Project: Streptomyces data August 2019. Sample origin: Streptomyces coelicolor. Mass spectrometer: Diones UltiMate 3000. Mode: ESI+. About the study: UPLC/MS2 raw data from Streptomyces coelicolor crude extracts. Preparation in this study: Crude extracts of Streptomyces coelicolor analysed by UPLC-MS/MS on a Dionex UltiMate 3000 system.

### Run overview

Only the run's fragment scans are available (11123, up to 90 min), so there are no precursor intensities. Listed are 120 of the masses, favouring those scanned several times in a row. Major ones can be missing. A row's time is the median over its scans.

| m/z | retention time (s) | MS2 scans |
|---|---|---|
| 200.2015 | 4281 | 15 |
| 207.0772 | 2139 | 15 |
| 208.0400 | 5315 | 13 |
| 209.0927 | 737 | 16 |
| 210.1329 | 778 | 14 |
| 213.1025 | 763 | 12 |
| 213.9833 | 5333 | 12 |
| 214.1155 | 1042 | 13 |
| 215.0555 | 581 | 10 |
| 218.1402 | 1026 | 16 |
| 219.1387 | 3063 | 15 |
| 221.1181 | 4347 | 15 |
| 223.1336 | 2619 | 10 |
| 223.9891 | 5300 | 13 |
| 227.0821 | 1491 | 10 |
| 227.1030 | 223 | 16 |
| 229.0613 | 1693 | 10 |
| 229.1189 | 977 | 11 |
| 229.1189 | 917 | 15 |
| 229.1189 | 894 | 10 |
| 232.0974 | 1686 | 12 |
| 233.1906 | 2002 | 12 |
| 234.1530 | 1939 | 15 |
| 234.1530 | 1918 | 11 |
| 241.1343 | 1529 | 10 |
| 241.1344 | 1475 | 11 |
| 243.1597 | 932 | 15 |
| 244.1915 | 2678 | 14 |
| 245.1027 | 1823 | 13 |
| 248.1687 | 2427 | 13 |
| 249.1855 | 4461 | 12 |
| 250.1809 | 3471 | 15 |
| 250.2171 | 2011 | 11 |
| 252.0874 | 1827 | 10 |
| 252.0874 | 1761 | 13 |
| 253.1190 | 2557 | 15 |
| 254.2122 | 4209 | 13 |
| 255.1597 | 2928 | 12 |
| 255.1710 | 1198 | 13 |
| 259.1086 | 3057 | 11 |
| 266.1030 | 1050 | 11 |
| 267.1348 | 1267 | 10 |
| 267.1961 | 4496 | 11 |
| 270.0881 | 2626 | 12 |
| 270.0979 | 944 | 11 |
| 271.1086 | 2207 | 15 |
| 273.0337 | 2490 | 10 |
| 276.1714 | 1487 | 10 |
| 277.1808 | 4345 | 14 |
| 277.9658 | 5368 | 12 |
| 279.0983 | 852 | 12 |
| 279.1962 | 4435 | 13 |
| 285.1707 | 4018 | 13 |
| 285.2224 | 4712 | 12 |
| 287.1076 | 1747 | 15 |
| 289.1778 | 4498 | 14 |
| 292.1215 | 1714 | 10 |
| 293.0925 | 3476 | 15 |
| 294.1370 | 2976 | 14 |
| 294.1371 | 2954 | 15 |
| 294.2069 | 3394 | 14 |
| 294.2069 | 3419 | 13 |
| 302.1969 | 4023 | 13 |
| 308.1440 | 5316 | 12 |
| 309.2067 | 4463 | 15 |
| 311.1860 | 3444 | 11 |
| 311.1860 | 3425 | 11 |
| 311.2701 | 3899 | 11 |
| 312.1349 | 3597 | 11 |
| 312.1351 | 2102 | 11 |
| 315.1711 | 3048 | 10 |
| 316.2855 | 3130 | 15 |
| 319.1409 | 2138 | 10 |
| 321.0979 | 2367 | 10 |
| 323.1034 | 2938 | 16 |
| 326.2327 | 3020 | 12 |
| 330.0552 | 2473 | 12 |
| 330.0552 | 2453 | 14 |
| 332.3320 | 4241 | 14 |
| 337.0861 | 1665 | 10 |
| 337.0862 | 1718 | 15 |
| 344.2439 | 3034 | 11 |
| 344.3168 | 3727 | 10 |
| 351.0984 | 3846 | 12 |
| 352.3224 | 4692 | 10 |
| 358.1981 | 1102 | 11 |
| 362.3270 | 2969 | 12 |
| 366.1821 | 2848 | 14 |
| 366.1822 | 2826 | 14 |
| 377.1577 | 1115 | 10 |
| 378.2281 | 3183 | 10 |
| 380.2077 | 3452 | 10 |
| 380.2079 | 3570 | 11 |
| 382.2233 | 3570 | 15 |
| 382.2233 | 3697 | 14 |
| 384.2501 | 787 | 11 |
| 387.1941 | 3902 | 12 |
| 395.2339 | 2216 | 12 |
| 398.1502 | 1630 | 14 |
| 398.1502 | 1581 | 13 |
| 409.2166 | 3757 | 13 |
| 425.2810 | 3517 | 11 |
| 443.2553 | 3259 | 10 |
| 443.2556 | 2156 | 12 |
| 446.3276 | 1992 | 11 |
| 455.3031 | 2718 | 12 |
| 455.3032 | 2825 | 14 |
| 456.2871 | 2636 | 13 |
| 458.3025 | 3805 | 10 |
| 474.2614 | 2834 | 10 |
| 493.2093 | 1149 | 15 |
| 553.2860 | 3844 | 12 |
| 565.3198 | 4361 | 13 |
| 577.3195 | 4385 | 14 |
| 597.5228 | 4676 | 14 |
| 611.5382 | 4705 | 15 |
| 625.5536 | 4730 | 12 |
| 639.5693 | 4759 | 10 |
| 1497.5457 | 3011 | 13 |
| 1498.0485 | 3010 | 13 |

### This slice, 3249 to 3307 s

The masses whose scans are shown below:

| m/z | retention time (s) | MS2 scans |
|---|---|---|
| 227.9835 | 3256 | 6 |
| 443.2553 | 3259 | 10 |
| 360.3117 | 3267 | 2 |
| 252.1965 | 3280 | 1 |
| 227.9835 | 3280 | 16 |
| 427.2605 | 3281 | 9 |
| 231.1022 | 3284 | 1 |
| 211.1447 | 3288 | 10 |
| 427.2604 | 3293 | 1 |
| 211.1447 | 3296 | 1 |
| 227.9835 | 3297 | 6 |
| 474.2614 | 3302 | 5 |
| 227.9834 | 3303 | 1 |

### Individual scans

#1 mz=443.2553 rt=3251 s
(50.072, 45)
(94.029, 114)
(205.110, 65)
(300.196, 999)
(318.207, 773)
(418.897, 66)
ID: The ion is C25H35N2O5+.

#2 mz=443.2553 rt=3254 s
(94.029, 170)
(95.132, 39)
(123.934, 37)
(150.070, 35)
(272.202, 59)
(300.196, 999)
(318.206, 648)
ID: The ion is C25H35N2O5+.

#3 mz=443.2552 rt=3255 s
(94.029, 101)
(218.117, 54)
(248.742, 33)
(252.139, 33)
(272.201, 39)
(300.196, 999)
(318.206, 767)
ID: The ion is C25H35N2O5+.

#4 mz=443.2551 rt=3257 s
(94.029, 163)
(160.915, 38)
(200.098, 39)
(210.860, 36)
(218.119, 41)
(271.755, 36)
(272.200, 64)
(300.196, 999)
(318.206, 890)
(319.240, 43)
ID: The ion is C25H35N2O5+.

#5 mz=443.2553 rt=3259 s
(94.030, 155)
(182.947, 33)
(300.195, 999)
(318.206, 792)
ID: The ion is C25H35N2O5+.

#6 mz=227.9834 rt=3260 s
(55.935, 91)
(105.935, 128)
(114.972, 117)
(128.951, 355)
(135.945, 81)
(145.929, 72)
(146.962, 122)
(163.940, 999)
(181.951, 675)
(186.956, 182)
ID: Reads as inorganic or metal-containing ion.

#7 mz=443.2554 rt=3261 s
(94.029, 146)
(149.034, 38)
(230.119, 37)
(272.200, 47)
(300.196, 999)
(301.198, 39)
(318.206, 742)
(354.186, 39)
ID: The ion is C25H35N2O5+.

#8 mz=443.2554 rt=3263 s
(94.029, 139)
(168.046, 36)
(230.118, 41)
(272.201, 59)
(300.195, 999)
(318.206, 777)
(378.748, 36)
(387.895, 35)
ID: The ion is C25H35N2O5+.

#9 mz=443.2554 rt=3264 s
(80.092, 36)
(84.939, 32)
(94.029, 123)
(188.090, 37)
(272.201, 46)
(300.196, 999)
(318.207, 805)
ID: The ion is C25H35N2O5+.

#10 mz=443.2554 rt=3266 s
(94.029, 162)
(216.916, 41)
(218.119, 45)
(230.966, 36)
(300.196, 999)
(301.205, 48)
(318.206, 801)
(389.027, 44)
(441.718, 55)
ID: The ion is C25H35N2O5+.

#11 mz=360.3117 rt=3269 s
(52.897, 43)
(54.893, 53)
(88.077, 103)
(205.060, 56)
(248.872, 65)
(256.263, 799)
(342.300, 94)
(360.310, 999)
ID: Neutral losses: H2O to 342.300. Best ion formula, uncertain: C20H42NO4+.
Ranked candidates: 2-[bis(2-hydroxyethyl)-tetradecylazaniumyl]acetate, CCCCCCCCCCCCCC[N+](CCO)(CCO)CC(=O)[O-] as [M+H]+ (19%); 2-[dodecyl-bis(3-hydroxypropyl)azaniumyl]acetate, CCCCCCCCCCCC[N+](CCCO)(CCCO)CC(=O)[O-] as [M+H]+ (9%); Eicosanedioic acid, O=C(O)CCCCCCCCCCCCCCCCCCC(=O)O as [M+NH4]+ (4%); something else (68%)

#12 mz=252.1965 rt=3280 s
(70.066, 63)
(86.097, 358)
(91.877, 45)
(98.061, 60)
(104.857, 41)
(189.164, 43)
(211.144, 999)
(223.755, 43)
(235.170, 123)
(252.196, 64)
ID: Neutral losses: NH3 to 235.170. The ion is C15H26NO2+. This scan alone may not settle the call. Some main peaks are unassigned, so the spectrum may be mixed.

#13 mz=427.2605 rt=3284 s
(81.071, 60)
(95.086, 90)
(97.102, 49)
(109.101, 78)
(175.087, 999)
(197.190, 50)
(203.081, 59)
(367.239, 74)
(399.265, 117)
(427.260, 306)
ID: Neutral losses: CO to 399.265. C25H35N2O4+; most likely C25H34N2O4 as [M+H]+. No structure assigned. This scan alone may not settle the call.
Ranked candidates for C25H34N2O4 [M+H]+: CCCCCCCCCCCC1=C(O)C(=O)C=C(Nc2ccc(NC(C)=O)cc2)C1=O (29%); something else (71%)

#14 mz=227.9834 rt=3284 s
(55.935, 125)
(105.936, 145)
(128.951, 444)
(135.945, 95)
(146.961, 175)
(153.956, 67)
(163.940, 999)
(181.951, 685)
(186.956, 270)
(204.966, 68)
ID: Reads as inorganic or metal-containing ion.

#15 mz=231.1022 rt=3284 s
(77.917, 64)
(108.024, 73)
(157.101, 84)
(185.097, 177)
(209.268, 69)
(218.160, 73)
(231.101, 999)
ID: Neutral losses: CH2O2 to 185.097, C2H2O3 to 157.101. The ion is C14H15O3+.

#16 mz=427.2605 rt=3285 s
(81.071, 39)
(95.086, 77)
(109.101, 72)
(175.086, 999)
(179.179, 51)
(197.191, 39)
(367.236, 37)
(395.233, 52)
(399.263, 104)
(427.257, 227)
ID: C25H35N2O4+; most likely C25H34N2O4 as [M+H]+. No structure assigned. This scan alone may not settle the call.
Ranked candidates for C25H34N2O4 [M+H]+: CCCCCCCCCCCC1=C(O)C(=O)C=C(Nc2ccc(NC(C)=O)cc2)C1=O (29%); something else (71%)

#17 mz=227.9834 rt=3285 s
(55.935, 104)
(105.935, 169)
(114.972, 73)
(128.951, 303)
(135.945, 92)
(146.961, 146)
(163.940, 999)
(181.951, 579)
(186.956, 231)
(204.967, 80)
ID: Reads as inorganic or metal-containing ion.

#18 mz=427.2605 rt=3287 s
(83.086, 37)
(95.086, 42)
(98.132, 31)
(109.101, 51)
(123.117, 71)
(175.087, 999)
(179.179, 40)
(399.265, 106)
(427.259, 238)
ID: Neutral losses: CO to 399.265. C25H35N2O4+; most likely C25H34N2O4 as [M+H]+. No structure assigned. This scan alone may not settle the call.
Ranked candidates for C25H34N2O4 [M+H]+: CCCCCCCCCCCC1=C(O)C(=O)C=C(Nc2ccc(NC(C)=O)cc2)C1=O (29%); something else (71%)

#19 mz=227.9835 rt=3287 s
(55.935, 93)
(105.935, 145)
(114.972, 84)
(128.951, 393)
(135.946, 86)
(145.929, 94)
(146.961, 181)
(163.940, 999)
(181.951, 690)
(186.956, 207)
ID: Reads as inorganic or metal-containing ion.

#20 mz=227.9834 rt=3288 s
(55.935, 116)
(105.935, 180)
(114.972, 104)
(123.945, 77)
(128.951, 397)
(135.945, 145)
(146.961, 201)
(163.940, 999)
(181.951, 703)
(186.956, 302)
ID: Reads as inorganic or metal-containing ion.

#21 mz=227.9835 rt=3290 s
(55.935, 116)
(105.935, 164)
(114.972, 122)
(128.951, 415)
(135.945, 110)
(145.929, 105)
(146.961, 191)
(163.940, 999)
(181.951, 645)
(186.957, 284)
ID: Reads as inorganic or metal-containing ion.

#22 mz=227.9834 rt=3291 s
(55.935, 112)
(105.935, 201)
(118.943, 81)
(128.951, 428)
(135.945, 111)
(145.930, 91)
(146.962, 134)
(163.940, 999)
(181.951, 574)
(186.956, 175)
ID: Reads as inorganic or metal-containing ion.

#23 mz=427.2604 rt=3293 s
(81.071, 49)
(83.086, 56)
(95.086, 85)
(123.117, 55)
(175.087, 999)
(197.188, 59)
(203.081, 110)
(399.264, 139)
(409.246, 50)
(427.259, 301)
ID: The ion is C25H35N2O4+.

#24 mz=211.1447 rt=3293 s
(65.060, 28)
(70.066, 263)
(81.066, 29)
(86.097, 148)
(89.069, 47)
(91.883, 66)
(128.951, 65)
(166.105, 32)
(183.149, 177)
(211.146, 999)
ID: Neutral losses: CO to 183.149. [M+H]+ of C11H18N2O2; a weak lead is Cyclo(proline-leucine), CC(C)CC1NC(=O)C2CCCN2C1=O or something close to it.

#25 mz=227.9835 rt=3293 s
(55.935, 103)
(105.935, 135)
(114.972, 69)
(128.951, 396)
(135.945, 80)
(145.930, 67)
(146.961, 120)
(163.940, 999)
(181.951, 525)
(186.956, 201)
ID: Reads as inorganic or metal-containing ion.

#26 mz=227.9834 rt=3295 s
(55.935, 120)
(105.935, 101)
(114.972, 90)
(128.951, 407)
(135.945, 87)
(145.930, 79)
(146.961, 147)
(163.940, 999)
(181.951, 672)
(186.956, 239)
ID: Reads as inorganic or metal-containing ion.

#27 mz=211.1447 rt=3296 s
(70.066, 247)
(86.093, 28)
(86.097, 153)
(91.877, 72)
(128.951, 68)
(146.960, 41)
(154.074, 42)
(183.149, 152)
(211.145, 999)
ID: Neutral losses: CO to 183.149. [M+H]+ of C11H18N2O2; a weak lead is Cyclo(proline-leucine), CC(C)CC1NC(=O)C2CCCN2C1=O or something close to it.

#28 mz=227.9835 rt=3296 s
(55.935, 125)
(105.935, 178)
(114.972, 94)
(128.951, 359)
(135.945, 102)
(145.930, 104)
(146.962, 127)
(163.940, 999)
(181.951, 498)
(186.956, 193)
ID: Reads as inorganic or metal-containing ion.

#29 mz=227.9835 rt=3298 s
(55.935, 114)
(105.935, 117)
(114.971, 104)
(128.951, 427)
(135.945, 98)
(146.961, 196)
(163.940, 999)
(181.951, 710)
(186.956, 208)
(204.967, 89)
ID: Reads as inorganic or metal-containing ion.

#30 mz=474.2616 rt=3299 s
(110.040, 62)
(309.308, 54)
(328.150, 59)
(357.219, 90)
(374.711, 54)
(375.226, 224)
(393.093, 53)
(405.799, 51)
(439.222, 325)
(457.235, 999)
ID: Neutral losses: NH3 to 457.235. Best ion formula, uncertain: C25H36N3O6+.

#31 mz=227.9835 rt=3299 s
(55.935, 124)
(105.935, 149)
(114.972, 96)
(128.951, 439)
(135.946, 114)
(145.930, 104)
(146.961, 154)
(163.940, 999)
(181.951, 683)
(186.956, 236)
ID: Reads as inorganic or metal-containing ion.

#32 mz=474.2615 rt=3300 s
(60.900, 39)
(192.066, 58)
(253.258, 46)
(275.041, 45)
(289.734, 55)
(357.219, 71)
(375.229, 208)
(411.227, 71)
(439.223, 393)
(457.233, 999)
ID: Neutral losses: NH3 to 457.233, H2O + NH3 to 439.223. Best ion formula, uncertain: C25H36N3O6+.

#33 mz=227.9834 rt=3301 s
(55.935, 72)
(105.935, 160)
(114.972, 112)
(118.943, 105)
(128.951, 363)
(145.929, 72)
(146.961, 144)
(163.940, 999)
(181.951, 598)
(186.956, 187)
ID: Reads as inorganic or metal-containing ion.

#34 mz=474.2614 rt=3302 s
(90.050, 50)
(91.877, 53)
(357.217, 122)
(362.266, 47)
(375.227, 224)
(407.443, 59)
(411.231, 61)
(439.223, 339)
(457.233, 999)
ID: Best ion formula, uncertain: C25H36N3O6+.

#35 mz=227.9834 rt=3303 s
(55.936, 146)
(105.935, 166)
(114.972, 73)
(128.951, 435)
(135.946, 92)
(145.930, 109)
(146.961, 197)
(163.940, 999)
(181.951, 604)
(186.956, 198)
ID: Reads as inorganic or metal-containing ion.

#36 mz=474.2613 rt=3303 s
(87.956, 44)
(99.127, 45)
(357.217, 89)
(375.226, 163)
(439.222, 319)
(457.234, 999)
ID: Neutral losses: NH3 to 457.234, H2O + NH3 to 439.222. Best ion formula, uncertain: C25H36N3O6+.

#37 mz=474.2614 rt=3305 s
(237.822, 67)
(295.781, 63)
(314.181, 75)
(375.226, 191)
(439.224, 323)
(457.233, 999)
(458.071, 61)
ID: Neutral losses: NH3 to 457.233, H2O + NH3 to 439.224. Best ion formula, uncertain: C25H36N3O6+.

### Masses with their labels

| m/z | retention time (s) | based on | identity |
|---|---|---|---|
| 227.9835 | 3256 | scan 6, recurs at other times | probably an inorganic or metal-containing ion (perhaps background, or a peak's tail) |
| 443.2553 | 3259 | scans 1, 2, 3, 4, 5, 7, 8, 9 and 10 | C25H35N2O5+ |
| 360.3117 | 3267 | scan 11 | tentatively C20H42NO4+ |
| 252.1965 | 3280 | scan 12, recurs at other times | probably C15H26NO2+ (the spectrum may be mixed) (perhaps background, or a peak's tail) |
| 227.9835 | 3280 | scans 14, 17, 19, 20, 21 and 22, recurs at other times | probably an inorganic or metal-containing ion (perhaps background, or a peak's tail) |
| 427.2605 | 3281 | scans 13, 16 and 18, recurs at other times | probably C25H34N2O4 [M+H]+ (perhaps background, or a peak's tail) |
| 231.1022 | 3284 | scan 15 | probably C14H15O3+ |
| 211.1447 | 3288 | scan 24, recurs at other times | tentatively Cyclo(proline-leucine) or an isomer, C11H18N2O2 [M+H]+ (perhaps background, or a peak's tail) |
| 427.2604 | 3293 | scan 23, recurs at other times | C25H35N2O4+ (perhaps background, or a peak's tail) |
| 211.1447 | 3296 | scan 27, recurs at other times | tentatively Cyclo(proline-leucine) or an isomer, C11H18N2O2 [M+H]+ (perhaps background, or a peak's tail) |
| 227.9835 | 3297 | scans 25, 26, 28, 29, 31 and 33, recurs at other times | probably an inorganic or metal-containing ion (perhaps background, or a peak's tail) |
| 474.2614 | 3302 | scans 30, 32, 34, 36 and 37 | tentatively C25H36N3O6+ |
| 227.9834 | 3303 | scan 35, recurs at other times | probably an inorganic or metal-containing ion (perhaps background, or a peak's tail) |